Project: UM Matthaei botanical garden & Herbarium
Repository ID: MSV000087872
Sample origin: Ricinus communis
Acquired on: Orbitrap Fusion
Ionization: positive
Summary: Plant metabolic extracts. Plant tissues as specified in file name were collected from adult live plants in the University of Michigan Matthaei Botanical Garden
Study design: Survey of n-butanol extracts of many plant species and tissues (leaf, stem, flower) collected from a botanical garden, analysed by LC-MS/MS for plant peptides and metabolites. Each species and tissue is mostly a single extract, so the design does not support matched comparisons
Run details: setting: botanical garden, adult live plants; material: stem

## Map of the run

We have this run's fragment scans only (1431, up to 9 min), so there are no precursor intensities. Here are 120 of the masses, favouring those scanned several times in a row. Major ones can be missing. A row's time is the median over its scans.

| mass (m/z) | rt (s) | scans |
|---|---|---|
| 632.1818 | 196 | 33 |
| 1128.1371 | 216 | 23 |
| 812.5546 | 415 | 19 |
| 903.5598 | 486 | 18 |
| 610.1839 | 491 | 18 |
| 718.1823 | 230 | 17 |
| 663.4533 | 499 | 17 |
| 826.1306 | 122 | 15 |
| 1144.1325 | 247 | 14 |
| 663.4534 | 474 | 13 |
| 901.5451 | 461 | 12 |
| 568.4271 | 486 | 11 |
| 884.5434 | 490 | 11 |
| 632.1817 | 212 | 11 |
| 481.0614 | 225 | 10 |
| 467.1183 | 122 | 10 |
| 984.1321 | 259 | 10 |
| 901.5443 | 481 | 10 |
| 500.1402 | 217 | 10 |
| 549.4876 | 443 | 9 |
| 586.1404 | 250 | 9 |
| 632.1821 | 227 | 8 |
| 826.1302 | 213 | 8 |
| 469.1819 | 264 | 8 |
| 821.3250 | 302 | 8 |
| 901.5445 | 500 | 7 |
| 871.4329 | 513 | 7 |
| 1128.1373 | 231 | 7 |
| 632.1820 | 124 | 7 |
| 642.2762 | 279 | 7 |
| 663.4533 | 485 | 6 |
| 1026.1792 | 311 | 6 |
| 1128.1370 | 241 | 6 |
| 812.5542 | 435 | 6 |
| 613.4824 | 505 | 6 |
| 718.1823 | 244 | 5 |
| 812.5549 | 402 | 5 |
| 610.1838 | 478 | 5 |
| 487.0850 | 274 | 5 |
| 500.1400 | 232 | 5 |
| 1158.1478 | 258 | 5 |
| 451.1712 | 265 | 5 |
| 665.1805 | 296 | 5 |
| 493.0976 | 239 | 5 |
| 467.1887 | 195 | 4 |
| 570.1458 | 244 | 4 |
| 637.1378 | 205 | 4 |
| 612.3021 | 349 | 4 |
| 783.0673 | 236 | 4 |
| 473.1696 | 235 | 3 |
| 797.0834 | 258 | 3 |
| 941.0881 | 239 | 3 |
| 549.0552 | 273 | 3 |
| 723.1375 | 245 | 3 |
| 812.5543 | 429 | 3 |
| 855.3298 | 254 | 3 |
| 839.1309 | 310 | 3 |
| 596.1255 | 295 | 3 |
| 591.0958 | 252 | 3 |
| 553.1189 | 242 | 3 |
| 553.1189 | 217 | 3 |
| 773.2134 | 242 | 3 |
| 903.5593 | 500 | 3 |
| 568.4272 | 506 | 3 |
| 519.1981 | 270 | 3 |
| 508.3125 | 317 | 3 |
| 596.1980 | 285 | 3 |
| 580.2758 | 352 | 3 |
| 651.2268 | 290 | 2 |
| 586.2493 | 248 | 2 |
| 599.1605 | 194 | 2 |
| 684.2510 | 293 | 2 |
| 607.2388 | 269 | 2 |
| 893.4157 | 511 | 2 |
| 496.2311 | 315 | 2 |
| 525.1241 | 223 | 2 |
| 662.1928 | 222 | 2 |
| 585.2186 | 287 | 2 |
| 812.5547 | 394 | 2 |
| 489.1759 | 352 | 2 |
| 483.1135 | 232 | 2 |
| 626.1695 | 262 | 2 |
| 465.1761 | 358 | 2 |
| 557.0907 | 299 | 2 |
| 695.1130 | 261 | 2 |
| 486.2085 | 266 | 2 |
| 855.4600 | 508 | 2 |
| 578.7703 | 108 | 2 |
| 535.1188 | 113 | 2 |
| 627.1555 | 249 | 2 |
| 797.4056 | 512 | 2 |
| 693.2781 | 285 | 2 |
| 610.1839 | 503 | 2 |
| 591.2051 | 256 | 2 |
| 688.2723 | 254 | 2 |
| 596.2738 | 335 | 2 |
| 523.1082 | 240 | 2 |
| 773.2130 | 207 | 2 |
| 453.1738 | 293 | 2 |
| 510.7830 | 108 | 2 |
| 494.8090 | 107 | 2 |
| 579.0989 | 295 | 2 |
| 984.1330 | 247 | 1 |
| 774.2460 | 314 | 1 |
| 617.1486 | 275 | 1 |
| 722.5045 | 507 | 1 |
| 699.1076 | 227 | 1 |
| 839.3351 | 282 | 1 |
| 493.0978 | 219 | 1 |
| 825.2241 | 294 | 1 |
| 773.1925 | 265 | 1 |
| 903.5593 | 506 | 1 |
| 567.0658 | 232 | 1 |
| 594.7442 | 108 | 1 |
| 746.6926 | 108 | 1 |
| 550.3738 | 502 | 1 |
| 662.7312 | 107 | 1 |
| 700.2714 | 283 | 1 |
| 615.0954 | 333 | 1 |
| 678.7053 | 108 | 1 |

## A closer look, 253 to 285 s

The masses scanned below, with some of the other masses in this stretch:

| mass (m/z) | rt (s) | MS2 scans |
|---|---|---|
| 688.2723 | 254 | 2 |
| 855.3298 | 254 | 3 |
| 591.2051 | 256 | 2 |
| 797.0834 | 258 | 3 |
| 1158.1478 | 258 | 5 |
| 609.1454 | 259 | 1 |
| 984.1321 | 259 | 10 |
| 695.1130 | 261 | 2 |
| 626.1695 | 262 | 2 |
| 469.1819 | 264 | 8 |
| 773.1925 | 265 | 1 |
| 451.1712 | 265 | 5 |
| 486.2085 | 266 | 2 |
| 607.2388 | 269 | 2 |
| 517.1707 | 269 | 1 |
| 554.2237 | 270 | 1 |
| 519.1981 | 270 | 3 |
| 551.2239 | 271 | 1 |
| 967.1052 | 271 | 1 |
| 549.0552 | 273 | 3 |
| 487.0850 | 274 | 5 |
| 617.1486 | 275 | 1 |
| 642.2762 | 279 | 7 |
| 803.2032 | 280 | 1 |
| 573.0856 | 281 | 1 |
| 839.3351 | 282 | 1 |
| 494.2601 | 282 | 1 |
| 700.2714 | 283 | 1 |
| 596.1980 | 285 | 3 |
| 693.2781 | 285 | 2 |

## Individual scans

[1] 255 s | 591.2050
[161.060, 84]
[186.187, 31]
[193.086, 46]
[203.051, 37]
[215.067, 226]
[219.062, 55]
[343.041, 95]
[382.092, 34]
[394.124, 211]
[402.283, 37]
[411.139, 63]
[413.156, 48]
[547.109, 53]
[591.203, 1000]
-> Tentatively COc1cc(C(O)C(CO)Oc2c(OC)cc(C=CCOC3OC(CO)C(O)C(O)C3O)cc2OC)ccc1O or a related isomer (C27H36O13, [M+Na]+). Estimated probability 0.52.
Possible structures for C27H36O13 [M+Na]+ (probability):
- 0.32 COc1cc(C(O)C(CO)Oc2c(OC)cc(C=CCOC3OC(CO)C(O)C(O)C3O)cc2OC)ccc1O
- 0.68 none of these
Assigned peaks:
- 591.203 C27H36NaO13+ precursor
- 413.156 C21H26NaO7+
- 343.041 C15H12NaO8+
- 215.067 C11H12NaO3+
- 193.086 C11H13O3+
- 161.060 C10H9O2+

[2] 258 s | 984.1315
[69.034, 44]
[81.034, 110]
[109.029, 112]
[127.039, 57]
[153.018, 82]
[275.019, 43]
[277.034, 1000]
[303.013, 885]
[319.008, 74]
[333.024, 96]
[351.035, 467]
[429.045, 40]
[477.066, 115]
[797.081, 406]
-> Composition C42H34NO27+; not identified further. Estimated probability 0.98. Likely class: Tannins.
Possible structures for C42H30O27 [M+NH4]+ (probability):
- 0.08 COC(=O)C(=O)CC1C(=O)OC2C3COC(=O)c4cc(O)c(O)c(O)c4-c4c(cc(O)c(O)c4O)C(=O)OC2C(OC(=O)c2cc(O)c(O)c4c2C1C(=O)O4)C(OC(=O)c1cc(O)c(O)c(O)c1)O3
- 0.04 COC(=O)C1(O)C(=O)C2=C3C(=O)OC(C2O)C(C2OC(=O)c4cc(O)c(O)c(O)c4-c4c(cc(O)c(O)c4O)C(=O)OCC2OC(=O)c2cc(O)c(O)c(O)c2)OC(=O)c2cc(O)c(O)c(O)c2C31
- 0.88 none of these
Assigned peaks:
- 797.081 C35H25O22+
- 477.066 C21H17O13+
- 429.045 C20H13O11+
- 351.035 C15H11O10+
- 333.024 C15H9O9+
- 277.034 C13H9O7+
- 275.019 C13H7O7+
- 153.018 C7H5O4+
- 127.039 C6H7O3+
- 109.029 C6H5O2+
- 81.034 C5H5O+
- 69.034 C4H5O+

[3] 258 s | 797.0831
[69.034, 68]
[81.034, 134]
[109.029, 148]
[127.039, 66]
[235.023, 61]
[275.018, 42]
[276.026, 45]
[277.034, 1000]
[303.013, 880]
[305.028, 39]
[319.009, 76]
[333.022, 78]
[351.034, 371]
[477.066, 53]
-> Composition C35H25O22+; not identified further. Estimated probability 0.96. Likely class: Tannins.
Assigned peaks:
- 477.066 C21H17O13+
- 351.034 C15H11O10+
- 277.034 C13H9O7+
- 275.018 C13H7O7+
- 235.023 C11H7O6+
- 127.039 C6H7O3+
- 109.029 C6H5O2+
- 81.034 C5H5O+
- 69.034 C4H5O+

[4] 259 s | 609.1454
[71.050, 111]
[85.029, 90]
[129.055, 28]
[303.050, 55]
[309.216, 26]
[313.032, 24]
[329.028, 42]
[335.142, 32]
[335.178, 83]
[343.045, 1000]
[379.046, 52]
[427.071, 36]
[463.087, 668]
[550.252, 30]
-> C27H29O16+; most likely C27H28O16 as [M+H]+. No structure assigned. Estimated probability 0.70.
Assigned peaks:
- 463.087 C21H19O12+
- 343.045 C17H11O8+
- 329.028 C16H9O8+
- 303.050 C15H11O7+
- 85.029 C4H5O2+
- 71.050 C4H7O+

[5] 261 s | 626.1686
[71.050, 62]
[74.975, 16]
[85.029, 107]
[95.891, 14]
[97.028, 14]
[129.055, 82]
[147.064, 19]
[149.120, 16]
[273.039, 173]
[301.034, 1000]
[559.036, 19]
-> C27H32NO16+; most likely C27H28O16 as [M+NH4]+. No structure assigned. Estimated probability 0.96.
Assigned peaks:
- 301.034 C15H9O7+
- 273.039 C14H9O6+
- 129.055 C6H9O3+
- 85.029 C4H5O2+
- 71.050 C4H7O+

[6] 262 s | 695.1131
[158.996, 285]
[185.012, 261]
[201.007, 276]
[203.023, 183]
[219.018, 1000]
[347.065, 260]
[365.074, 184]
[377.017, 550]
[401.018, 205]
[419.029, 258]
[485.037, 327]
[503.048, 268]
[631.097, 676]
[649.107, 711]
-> Losses from the precursor: CH2O2 to 649.107, CH2O2 + H2O to 631.097.

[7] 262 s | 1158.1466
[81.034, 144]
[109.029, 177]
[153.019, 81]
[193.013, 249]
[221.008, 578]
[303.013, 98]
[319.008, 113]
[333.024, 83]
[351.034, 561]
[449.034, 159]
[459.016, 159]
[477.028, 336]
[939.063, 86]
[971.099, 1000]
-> Low-mass fragments fit 109.029 C6H5O2+, 81.034 C5H5O+.

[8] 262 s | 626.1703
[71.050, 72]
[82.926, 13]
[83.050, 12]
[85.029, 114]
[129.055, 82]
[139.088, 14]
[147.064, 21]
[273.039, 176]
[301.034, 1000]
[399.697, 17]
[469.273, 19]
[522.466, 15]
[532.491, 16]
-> C27H32NO16+; most likely C27H28O16 as [M+NH4]+. No structure assigned. Estimated probability 0.96.
Assigned peaks:
- 301.034 C15H9O7+
- 273.039 C14H9O6+
- 129.055 C6H9O3+
- 85.029 C4H5O2+
- 71.050 C4H7O+

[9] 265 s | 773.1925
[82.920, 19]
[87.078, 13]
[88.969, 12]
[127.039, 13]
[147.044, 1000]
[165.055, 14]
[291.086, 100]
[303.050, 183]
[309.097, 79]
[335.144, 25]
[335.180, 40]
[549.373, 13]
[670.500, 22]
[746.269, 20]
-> Composition C36H37O19+; not identified further. Estimated probability 0.99. Likely class: Flavonoids.
Assigned peaks:
- 335.180 C26H23+
- 309.097 C15H17O7+
- 303.050 C15H11O7+
- 291.086 C15H15O6+
- 147.044 C9H7O2+

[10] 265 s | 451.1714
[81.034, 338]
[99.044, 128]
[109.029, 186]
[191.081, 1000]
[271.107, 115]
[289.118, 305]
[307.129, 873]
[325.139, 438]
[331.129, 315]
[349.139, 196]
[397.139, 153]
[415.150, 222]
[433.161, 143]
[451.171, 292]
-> Losses from the precursor: H2O to 433.161, 2 H2O to 415.150, 3 H2O to 397.139, C6H10O5 to 289.118. Tentative formulas, best first: C21H27N2O9+ 0.68. The first would be C21H26N2O9 as [M+H]+. If C21H27N2O9+: peaks explained: 433.161 C21H25N2O8+, 415.150 C21H23N2O7+, 397.139 C21H21N2O6+, 349.139 C17H21N2O6+, 331.129 C17H19N2O5+, 325.139 C15H21N2O6+, 307.129 C15H19N2O5+, 289.118 C15H17N2O4+, 271.107 C15H15N2O3+, 191.081 C10H11N2O2+, 109.029 C6H5O2+, 99.044 C5H7O2+, 81.034 C5H5O+.

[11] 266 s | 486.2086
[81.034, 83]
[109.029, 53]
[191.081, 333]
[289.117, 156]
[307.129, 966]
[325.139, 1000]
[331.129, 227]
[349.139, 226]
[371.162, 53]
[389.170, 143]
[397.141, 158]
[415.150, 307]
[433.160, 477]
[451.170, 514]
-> C21H32N3O10+; most likely C21H28N2O10 as [M+NH4]+. No structure assigned. Estimated probability 0.72.
Assigned peaks:
- 451.170 C21H27N2O9+ (loss of H2O + NH3)
- 433.160 C21H25N2O8+ (loss of 2 H2O + NH3)
- 415.150 C21H23N2O7+
- 397.141 C21H21N2O6+
- 389.170 C20H25N2O6+
- 371.162 C20H23N2O5+
- 349.139 C17H21N2O6+
- 325.139 C15H21N2O6+
- 307.129 C15H19N2O5+
- 289.117 C15H17N2O4+
- 191.081 C10H11N2O2+
- 109.029 C6H5O2+
- 81.034 C5H5O+

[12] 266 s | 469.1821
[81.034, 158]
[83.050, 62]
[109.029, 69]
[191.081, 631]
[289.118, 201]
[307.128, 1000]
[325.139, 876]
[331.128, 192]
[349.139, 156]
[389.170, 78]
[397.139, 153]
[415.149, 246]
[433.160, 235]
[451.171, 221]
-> Appears at about the same time as scan 11, and together they fit one molecule, C21H28N2O10, as [M+NH4]+ there and [M+H]+ here. The ion is then C21H29N2O10+.
Assigned peaks:
- 451.171 C21H27N2O9+ (loss of H2O)
- 433.160 C21H25N2O8+ (loss of 2 H2O)
- 415.149 C21H23N2O7+ (loss of 3 H2O)
- 397.139 C21H21N2O6+
- 389.170 C20H25N2O6+ (loss of CH4O4)
- 349.139 C17H21N2O6+
- 331.128 C17H19N2O5+
- 325.139 C15H21N2O6+
- 307.128 C15H19N2O5+
- 289.118 C15H17N2O4+
- 191.081 C10H11N2O2+
- 109.029 C6H5O2+
- 83.050 C5H7O+
- 81.034 C5H5O+

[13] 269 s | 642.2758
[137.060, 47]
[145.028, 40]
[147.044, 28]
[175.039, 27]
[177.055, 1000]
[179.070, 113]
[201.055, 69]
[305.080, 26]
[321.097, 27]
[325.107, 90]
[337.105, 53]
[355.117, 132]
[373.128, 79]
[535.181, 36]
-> C30H44NO14+; most likely C30H40O14 as [M+NH4]+. No structure assigned. A better scan would help confirm this. Estimated probability 0.87.
Assigned peaks:
- 373.128 C20H21O7+
- 325.107 C19H17O5+
- 201.055 C12H9O3+
- 179.070 C10H11O3+
- 177.055 C10H9O3+
- 145.028 C9H5O2+
- 137.060 C8H9O2+

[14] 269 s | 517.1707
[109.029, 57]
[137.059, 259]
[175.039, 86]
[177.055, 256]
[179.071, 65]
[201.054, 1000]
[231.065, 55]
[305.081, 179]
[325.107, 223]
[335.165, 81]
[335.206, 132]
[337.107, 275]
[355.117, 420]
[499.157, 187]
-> Composition C26H29O11+; not identified further. Estimated probability 1.00.
Assigned peaks:
- 355.117 C20H19O6+
- 337.107 C20H17O5+
- 335.165 C22H23O3+
- 325.107 C19H17O5+
- 305.081 C19H13O4+
- 231.065 C13H11O4+
- 201.054 C12H9O3+
- 179.071 C10H11O3+
- 177.055 C10H9O3+
- 175.039 C10H7O3+
- 137.059 C8H9O2+
- 109.029 C6H5O2+

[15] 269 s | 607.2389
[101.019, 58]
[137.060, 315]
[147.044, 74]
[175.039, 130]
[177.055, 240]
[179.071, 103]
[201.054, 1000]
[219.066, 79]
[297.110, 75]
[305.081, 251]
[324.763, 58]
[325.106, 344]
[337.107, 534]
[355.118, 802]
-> C30H39O13+; most likely C30H38O13 as [M+H]+. No structure assigned. A better scan would help confirm this. Estimated probability 0.75.
Assigned peaks:
- 355.118 C20H19O6+
- 337.107 C20H17O5+
- 325.106 C19H17O5+
- 305.081 C19H13O4+
- 219.066 C12H11O4+
- 201.054 C12H9O3+
- 179.071 C10H11O3+
- 177.055 C10H9O3+
- 175.039 C10H7O3+
- 147.044 C9H7O2+
- 137.060 C8H9O2+

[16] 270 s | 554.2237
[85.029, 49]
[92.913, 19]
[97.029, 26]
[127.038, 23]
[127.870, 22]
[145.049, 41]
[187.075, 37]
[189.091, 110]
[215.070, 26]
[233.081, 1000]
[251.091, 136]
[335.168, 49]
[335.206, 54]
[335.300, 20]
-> C26H36NO12+; most likely C26H32O12 as [M+NH4]+. No structure assigned. Estimated probability 0.97. Likely class: Lignan glycosides.
Assigned peaks:
- 335.206 C16H31O7+
- 251.091 C13H15O5+
- 233.081 C13H13O4+
- 189.091 C12H13O2+
- 145.049 C6H9O4+
- 85.029 C4H5O2+

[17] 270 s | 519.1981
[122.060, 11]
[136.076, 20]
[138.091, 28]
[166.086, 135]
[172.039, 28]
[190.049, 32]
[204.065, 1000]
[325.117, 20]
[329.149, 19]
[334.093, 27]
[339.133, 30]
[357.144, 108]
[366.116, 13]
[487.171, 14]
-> Losses from the precursor: C6H10O5 to 357.144. Tentative formulas, best first: C25H31N2O10+ 0.33.

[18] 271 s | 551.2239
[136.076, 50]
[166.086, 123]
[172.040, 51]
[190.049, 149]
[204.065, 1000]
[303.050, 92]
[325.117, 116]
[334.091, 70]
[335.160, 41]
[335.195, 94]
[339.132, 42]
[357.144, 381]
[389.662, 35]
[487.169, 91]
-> Low-mass fragments fit 136.076 C8H10NO+. Tentative formulas, best first: C26H35N2O11+ 0.22.

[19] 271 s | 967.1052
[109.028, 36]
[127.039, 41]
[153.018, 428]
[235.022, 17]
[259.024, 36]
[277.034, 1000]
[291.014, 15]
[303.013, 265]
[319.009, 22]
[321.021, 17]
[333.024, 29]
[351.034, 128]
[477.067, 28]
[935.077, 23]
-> Composition C42H31O27+; not identified further. Estimated probability 0.95. Likely class: Tannins.
Assigned peaks:
- 351.034 C15H11O10+
- 277.034 C13H9O7+
- 153.018 C7H5O4+
- 127.039 C6H7O3+

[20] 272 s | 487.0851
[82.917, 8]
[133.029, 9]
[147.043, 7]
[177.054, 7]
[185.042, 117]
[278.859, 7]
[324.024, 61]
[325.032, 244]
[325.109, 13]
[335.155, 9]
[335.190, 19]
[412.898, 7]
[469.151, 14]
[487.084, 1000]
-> Tentatively Hyperoside, O=c1c(OC2OC(CO)C(O)C(O)C2O)c(-c2ccc(O)c(O)c2)oc2cc(O)cc(O)c12 or a related isomer (C21H20O12, [M+Na]+). Estimated probability 0.63. Likely class: Flavonoids.
Assigned peaks:
- 487.084 C21H20NaO12+ precursor
- 325.109 C19H17O5+
- 325.032 C15H10NaO7+
- 324.024 C15H9NaO7+•
- 185.042 C6H10NaO5+

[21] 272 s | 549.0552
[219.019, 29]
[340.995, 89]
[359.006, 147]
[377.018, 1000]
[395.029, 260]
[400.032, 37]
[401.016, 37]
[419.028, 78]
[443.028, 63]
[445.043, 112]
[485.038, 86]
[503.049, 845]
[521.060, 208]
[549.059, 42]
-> Losses from the precursor: CO to 521.060, CH2O2 to 503.049.

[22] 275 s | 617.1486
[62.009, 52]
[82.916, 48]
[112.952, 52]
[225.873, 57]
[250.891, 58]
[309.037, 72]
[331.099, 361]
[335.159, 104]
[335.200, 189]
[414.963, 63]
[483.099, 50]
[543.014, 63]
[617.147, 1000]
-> Tentatively kaempferol-3-O-rutinoside, CC1OC(OCC2OC(Oc3c(-c4ccc(O)cc4)oc4cc(O)cc(O)c4c3=O)C(O)C(O)C2O)C(O)C(O)C1O or a related isomer (C27H30O15, [M+Na]+). Estimated probability 0.60. Likely class: Flavonoids.
Possible structures for C27H30O15 [M+Na]+ (probability):
- 0.39 kaempferol-3-O-rutinoside, CC1OC(OCC2OC(Oc3c(-c4ccc(O)cc4)oc4cc(O)cc(O)c4c3=O)C(O)C(O)C2O)C(O)C(O)C1O
- 0.12 Kaempferol-7-O-neohesperidoside, CC1OC(OC2C(Oc3cc(O)c4c(=O)c(O)c(-c5ccc(O)cc5)oc4c3)OC(CO)C(O)C2O)C(O)C(O)C1O
- 0.05 CC1OC(OCC2OC(Oc3cc(O)cc4oc(-c5ccc(O)cc5)c(O)c(=O)c34)C(O)C(O)C2O)C(O)C(O)C1O
- 0.04 Multiflorin B, CC1OC(Oc2c(-c3ccc(O)cc3)oc3cc(O)cc(O)c3c2=O)C(O)C(O)C1OC1OC(CO)C(O)C(O)C1O
- 0.04 CC1OC(OC2C(Oc3c(-c4ccc(O)c(O)c4)oc4cccc(O)c4c3=O)OC(CO)C(O)C2O)C(O)C(O)C1O
- 0.36 none of these
Assigned peaks:
- 617.147 C27H30NaO15+ precursor
- 331.099 C12H20NaO9+
- 309.037 C15H10NaO6+

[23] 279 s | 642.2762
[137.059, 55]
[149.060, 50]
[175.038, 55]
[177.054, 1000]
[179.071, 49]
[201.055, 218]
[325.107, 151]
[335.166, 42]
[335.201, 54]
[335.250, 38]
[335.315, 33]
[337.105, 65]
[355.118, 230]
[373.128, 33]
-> C30H44NO14+; most likely C30H40O14 as [M+NH4]+. No structure assigned. A better scan would help confirm this. Estimated probability 0.82.
Assigned peaks:
- 335.201 C23H27O2+
- 335.166 C22H23O3+
- 325.107 C19H17O5+
- 201.055 C12H9O3+
- 179.071 C10H11O3+
- 177.054 C10H9O3+
- 175.038 C10H7O3+
- 149.060 C9H9O2+
- 137.059 C8H9O2+

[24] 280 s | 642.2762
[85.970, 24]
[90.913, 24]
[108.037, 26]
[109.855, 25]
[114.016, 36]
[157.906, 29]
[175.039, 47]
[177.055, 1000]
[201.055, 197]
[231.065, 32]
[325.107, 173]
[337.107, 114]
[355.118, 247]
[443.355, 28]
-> C30H44NO14+; most likely C30H40O14 as [M+NH4]+. No structure assigned. A better scan would help confirm this. Estimated probability 0.75.
Assigned peaks:
- 337.107 C20H17O5+
- 325.107 C19H17O5+
- 201.055 C12H9O3+
- 177.055 C10H9O3+
- 175.039 C10H7O3+

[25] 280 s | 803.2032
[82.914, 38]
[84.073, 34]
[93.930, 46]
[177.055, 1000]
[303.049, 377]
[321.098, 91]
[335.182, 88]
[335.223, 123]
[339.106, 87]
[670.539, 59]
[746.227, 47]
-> C37H39O20+; most likely C37H38O20 as [M+H]+. No structure assigned. Estimated probability 0.95. Likely class: Flavonoids.
Possible structures for C37H38O20 [M+H]+ (probability):
- 0.18 COc1cc(C=CC(=O)OCC2OC(OC3C(Oc4c(-c5ccc(O)c(O)c5)oc5cc(O)cc(O)c5c4=O)OC(CO)C(O)C3O)C(O)C(O)C2O)ccc1O
- 0.14 COc1cc(C=CC(=O)OCC2OC(Oc3c(-c4ccc(O)c(O)c4)oc4cc(O)cc(O)c4c3=O)C(OC3OC(CO)C(O)C(O)C3O)C(O)C2O)ccc1O
- 0.04 COc1cc(C=CC(=O)OC2C(Oc3c(-c4ccc(O)c(O)c4)oc4cc(OC5OC(CO)C(O)C(O)C5O)cc(O)c4c3=O)OC(CO)C(O)C2O)ccc1O
- 0.64 none of these
Assigned peaks:
- 339.106 C16H19O8+
- 321.098 C16H17O7+
- 303.049 C15H11O7+
- 177.055 C10H9O3+

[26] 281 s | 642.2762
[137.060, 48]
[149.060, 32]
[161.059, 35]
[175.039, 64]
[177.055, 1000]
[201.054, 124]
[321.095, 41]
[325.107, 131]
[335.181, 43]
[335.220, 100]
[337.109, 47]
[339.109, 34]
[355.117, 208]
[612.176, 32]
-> C30H44NO14+; most likely C30H40O14 as [M+NH4]+. No structure assigned. A better scan would help confirm this. Estimated probability 0.83.
Assigned peaks:
- 337.109 C20H17O5+
- 335.220 C20H31O4+
- 335.181 C26H23+
- 325.107 C19H17O5+
- 201.054 C12H9O3+
- 177.055 C10H9O3+
- 175.039 C10H7O3+
- 137.060 C8H9O2+

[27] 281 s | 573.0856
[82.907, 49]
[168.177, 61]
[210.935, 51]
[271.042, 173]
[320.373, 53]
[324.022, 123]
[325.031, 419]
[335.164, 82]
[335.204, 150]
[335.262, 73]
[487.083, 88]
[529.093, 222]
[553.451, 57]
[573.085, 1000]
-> Composition C24H22NaO15+; not identified further. A better scan would help confirm this.

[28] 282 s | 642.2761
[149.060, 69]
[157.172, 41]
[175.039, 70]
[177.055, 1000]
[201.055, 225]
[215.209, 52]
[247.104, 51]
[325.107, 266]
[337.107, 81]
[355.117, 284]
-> C30H44NO14+; most likely C30H40O14 as [M+NH4]+. No structure assigned. A better scan would help confirm this. Estimated probability 0.80.
Assigned peaks:
- 337.107 C20H17O5+
- 325.107 C19H17O5+
- 201.055 C12H9O3+
- 177.055 C10H9O3+
- 175.039 C10H7O3+
- 149.060 C9H9O2+

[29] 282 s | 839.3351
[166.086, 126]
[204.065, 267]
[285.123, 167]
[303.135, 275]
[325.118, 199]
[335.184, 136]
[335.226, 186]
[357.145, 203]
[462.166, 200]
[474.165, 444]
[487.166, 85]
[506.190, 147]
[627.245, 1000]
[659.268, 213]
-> C41H51N4O15+; most likely C41H50N4O15 as [M+H]+. No structure assigned. Estimated probability 0.96. Likely class: Tetrapyrroles and derivatives.
Assigned peaks:
- 474.165 C26H24N3O6+
- 462.166 C25H24N3O6+
- 357.145 C19H21N2O5+
- 335.226 C23H29NO+•
- 335.184 C17H25N3O4+•
- 325.118 C18H17N2O4+
- 303.135 C16H19N2O4+
- 285.123 C16H17N2O3+
- 204.065 C11H10NO3+
- 166.086 C9H12NO2+

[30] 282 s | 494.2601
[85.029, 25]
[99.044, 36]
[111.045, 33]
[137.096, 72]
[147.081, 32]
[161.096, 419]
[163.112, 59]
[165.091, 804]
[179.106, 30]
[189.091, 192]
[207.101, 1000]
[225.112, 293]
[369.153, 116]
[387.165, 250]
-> C22H40NO11+; most likely C22H36O11 as [M+NH4]+. No structure assigned. A better scan would help confirm this. Estimated probability 0.81.
Assigned peaks:
- 225.112 C12H17O4+
- 207.101 C12H15O3+
- 189.091 C12H13O2+
- 165.091 C10H13O2+
- 163.112 C11H15O+
- 161.096 C11H13O+
- 137.096 C9H13O+

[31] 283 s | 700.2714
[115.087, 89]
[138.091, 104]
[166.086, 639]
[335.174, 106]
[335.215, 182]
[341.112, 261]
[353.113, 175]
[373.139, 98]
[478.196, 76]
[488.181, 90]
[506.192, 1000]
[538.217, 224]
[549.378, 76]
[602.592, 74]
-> Ion formula probably C34H42N3O13+. Estimated probability 0.73.
Assigned peaks:
- 506.192 C27H28N3O7+
- 488.181 C27H26N3O6+
- 373.139 C19H21N2O6+
- 353.113 C19H17N2O5+
- 341.112 C18H17N2O5+
- 335.174 C18H25NO5+•
- 166.086 C9H12NO2+
- 138.091 C8H12NO+
- 115.087 C5H11N2O+

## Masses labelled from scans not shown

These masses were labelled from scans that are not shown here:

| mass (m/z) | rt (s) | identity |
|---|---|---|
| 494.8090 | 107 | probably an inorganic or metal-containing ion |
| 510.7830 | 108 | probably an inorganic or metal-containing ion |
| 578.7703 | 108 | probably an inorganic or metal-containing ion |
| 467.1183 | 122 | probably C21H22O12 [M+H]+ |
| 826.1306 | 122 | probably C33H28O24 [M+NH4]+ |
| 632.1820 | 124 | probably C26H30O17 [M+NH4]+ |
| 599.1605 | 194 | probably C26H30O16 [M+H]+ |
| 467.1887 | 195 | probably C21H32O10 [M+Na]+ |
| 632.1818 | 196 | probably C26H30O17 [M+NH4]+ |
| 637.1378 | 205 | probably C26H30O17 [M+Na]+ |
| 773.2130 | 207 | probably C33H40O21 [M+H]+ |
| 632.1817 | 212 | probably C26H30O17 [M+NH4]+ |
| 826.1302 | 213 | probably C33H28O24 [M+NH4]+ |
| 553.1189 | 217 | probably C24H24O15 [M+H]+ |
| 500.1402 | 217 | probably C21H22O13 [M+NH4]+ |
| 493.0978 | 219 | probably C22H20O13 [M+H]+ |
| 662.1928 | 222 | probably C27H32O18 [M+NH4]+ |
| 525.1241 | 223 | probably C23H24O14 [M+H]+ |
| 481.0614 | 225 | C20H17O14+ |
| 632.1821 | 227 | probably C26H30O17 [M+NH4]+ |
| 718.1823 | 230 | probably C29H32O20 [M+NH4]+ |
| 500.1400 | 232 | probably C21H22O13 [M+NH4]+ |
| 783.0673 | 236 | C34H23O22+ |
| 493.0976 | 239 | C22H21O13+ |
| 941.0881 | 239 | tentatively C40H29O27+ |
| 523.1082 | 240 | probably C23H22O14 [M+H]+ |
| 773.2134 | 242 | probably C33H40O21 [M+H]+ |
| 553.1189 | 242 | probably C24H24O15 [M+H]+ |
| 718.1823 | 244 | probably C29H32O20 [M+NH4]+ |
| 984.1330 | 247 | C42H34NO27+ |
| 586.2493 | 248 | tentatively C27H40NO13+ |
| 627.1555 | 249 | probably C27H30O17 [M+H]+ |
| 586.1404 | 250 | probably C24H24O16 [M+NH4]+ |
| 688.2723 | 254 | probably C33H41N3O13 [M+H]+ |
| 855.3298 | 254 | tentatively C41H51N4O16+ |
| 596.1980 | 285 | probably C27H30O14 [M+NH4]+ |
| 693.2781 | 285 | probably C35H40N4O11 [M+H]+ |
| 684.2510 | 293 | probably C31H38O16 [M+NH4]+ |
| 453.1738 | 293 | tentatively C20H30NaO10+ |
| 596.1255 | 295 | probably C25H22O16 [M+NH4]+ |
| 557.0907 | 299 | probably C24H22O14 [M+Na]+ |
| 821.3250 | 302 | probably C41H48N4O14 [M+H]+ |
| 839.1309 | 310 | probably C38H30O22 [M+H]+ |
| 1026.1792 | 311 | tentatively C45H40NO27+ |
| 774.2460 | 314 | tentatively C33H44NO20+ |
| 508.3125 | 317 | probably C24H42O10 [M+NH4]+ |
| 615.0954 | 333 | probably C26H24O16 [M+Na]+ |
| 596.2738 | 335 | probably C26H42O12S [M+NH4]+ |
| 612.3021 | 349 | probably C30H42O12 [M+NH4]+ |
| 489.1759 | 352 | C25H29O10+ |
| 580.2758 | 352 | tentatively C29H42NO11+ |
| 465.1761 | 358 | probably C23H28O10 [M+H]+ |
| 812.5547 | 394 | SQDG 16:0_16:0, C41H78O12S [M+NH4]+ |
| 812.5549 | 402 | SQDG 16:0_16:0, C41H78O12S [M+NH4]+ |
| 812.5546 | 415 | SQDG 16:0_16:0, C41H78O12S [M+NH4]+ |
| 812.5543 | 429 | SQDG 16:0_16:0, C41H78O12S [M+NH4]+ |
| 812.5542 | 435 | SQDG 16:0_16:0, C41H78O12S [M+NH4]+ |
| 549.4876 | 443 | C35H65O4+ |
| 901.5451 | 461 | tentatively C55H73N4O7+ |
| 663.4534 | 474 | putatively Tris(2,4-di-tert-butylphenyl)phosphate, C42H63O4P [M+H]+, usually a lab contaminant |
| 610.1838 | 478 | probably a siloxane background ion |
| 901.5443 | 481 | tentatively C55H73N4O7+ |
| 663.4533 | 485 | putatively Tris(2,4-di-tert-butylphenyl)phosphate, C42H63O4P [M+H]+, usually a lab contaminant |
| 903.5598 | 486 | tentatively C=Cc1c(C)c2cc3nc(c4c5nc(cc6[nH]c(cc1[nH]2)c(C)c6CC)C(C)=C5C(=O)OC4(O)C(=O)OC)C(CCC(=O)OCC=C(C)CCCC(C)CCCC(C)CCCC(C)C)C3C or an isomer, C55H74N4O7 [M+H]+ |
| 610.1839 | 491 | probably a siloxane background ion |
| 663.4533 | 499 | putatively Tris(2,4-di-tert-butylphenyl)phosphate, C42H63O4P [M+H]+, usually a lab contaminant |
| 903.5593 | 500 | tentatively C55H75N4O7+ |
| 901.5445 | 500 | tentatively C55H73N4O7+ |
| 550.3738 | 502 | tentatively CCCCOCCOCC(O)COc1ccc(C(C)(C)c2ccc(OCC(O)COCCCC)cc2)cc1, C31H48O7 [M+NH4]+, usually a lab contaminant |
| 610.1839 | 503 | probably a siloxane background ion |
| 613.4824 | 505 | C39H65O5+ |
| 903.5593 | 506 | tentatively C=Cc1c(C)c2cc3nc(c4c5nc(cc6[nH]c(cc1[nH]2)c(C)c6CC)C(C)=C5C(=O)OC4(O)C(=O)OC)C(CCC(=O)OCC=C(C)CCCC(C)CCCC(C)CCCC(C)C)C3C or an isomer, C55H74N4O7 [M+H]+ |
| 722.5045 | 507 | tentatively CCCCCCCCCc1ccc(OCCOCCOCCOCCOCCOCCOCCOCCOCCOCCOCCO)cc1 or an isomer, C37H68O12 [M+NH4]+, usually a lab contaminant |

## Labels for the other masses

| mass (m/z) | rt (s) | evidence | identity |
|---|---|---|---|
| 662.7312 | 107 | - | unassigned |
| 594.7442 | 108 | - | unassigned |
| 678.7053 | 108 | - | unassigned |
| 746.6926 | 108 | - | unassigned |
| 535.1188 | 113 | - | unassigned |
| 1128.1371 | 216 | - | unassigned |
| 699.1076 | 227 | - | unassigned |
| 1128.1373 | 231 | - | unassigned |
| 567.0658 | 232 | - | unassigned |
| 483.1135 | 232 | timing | probably [M+H]+ of the molecule that gives 500.1400 (C21H22O13) |
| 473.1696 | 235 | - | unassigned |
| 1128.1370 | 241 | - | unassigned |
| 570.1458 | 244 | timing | probably [M+NH4]+ of the molecule that gives 553.1189 (C24H24O15) |
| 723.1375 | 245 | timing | probably [M+Na]+ of the molecule that gives 718.1823 (C29H32O20) |
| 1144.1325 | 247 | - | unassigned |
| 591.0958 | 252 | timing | probably [M+Na]+ of the molecule that gives 586.1404 (C24H24O16) |
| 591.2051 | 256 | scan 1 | tentatively COc1cc(C(O)C(CO)Oc2c(OC)cc(C=CCOC3OC(CO)C(O)C(O)C3O)cc2OC)ccc1O or an isomer, C27H36O13 [M+Na]+ |
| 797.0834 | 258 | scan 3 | C35H25O22+ |
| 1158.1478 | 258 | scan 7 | unassigned |
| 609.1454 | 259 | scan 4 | probably C27H28O16 [M+H]+ |
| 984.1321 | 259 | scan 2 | C42H34NO27+ |
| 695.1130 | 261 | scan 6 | unassigned |
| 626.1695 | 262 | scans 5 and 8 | probably C27H28O16 [M+NH4]+ |
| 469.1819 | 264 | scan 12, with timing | probably [M+H]+ of the molecule that gives 486.2085 (C21H28N2O10) |
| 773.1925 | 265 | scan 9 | C36H37O19+ |
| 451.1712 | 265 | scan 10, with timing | probably [M+H-H2O]+ of the molecule that gives 486.2085 (C21H28N2O10) |
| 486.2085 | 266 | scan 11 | probably C21H28N2O10 [M+NH4]+ |
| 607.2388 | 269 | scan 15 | probably C30H38O13 [M+H]+ |
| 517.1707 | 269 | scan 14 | C26H29O11+ |
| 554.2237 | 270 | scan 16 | probably C26H32O12 [M+NH4]+ |
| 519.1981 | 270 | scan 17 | unassigned |
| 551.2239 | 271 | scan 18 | unassigned |
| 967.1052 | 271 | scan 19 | C42H31O27+ |
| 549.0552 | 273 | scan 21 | unassigned |
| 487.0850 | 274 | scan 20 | tentatively Hyperoside or an isomer, C21H20O12 [M+Na]+ |
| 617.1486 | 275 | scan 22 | tentatively kaempferol-3-O-rutinoside or an isomer, C27H30O15 [M+Na]+ |
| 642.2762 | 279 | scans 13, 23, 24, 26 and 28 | probably C30H40O14 [M+NH4]+ |
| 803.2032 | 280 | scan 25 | probably C37H38O20 [M+H]+ |
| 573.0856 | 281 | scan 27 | probably C24H22NaO15+ |
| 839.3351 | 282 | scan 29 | probably C41H50N4O15 [M+H]+ |
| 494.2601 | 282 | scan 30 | probably C22H36O11 [M+NH4]+ |
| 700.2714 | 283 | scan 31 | tentatively C34H42N3O13+ |
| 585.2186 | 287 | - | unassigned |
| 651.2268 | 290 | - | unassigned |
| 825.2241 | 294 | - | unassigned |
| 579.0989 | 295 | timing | probably [M+H]+ of the molecule that gives 596.1255 (C25H22O16) |
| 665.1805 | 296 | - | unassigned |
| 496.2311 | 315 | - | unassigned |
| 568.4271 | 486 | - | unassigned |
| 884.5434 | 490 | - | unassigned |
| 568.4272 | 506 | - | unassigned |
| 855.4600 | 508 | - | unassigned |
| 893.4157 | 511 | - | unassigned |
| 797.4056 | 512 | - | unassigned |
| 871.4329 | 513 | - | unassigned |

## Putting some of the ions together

- At 232 s, 2 masses probably come from one molecule, C21H22O13: 500.1400 [M+NH4]+ and 483.1135 [M+H]+.
- At 242 s, 2 masses probably come from one molecule, C24H24O15: 553.1189 [M+H]+ and 570.1458 [M+NH4]+.
- At 244 s, 2 masses probably come from one molecule, C29H32O20: 718.1823 [M+NH4]+ and 723.1375 [M+Na]+.
- At 250 s, 2 masses probably come from one molecule, C24H24O16: 586.1404 [M+NH4]+ and 591.0958 [M+Na]+.
- At 266 s, 3 masses probably come from one molecule, C21H28N2O10: 486.2085 [M+NH4]+, 469.1819 [M+H]+ and 451.1712 [M+H-H2O]+.
- At 295 s, 2 masses probably come from one molecule, C25H22O16: 596.1255 [M+NH4]+ and 579.0989 [M+H]+.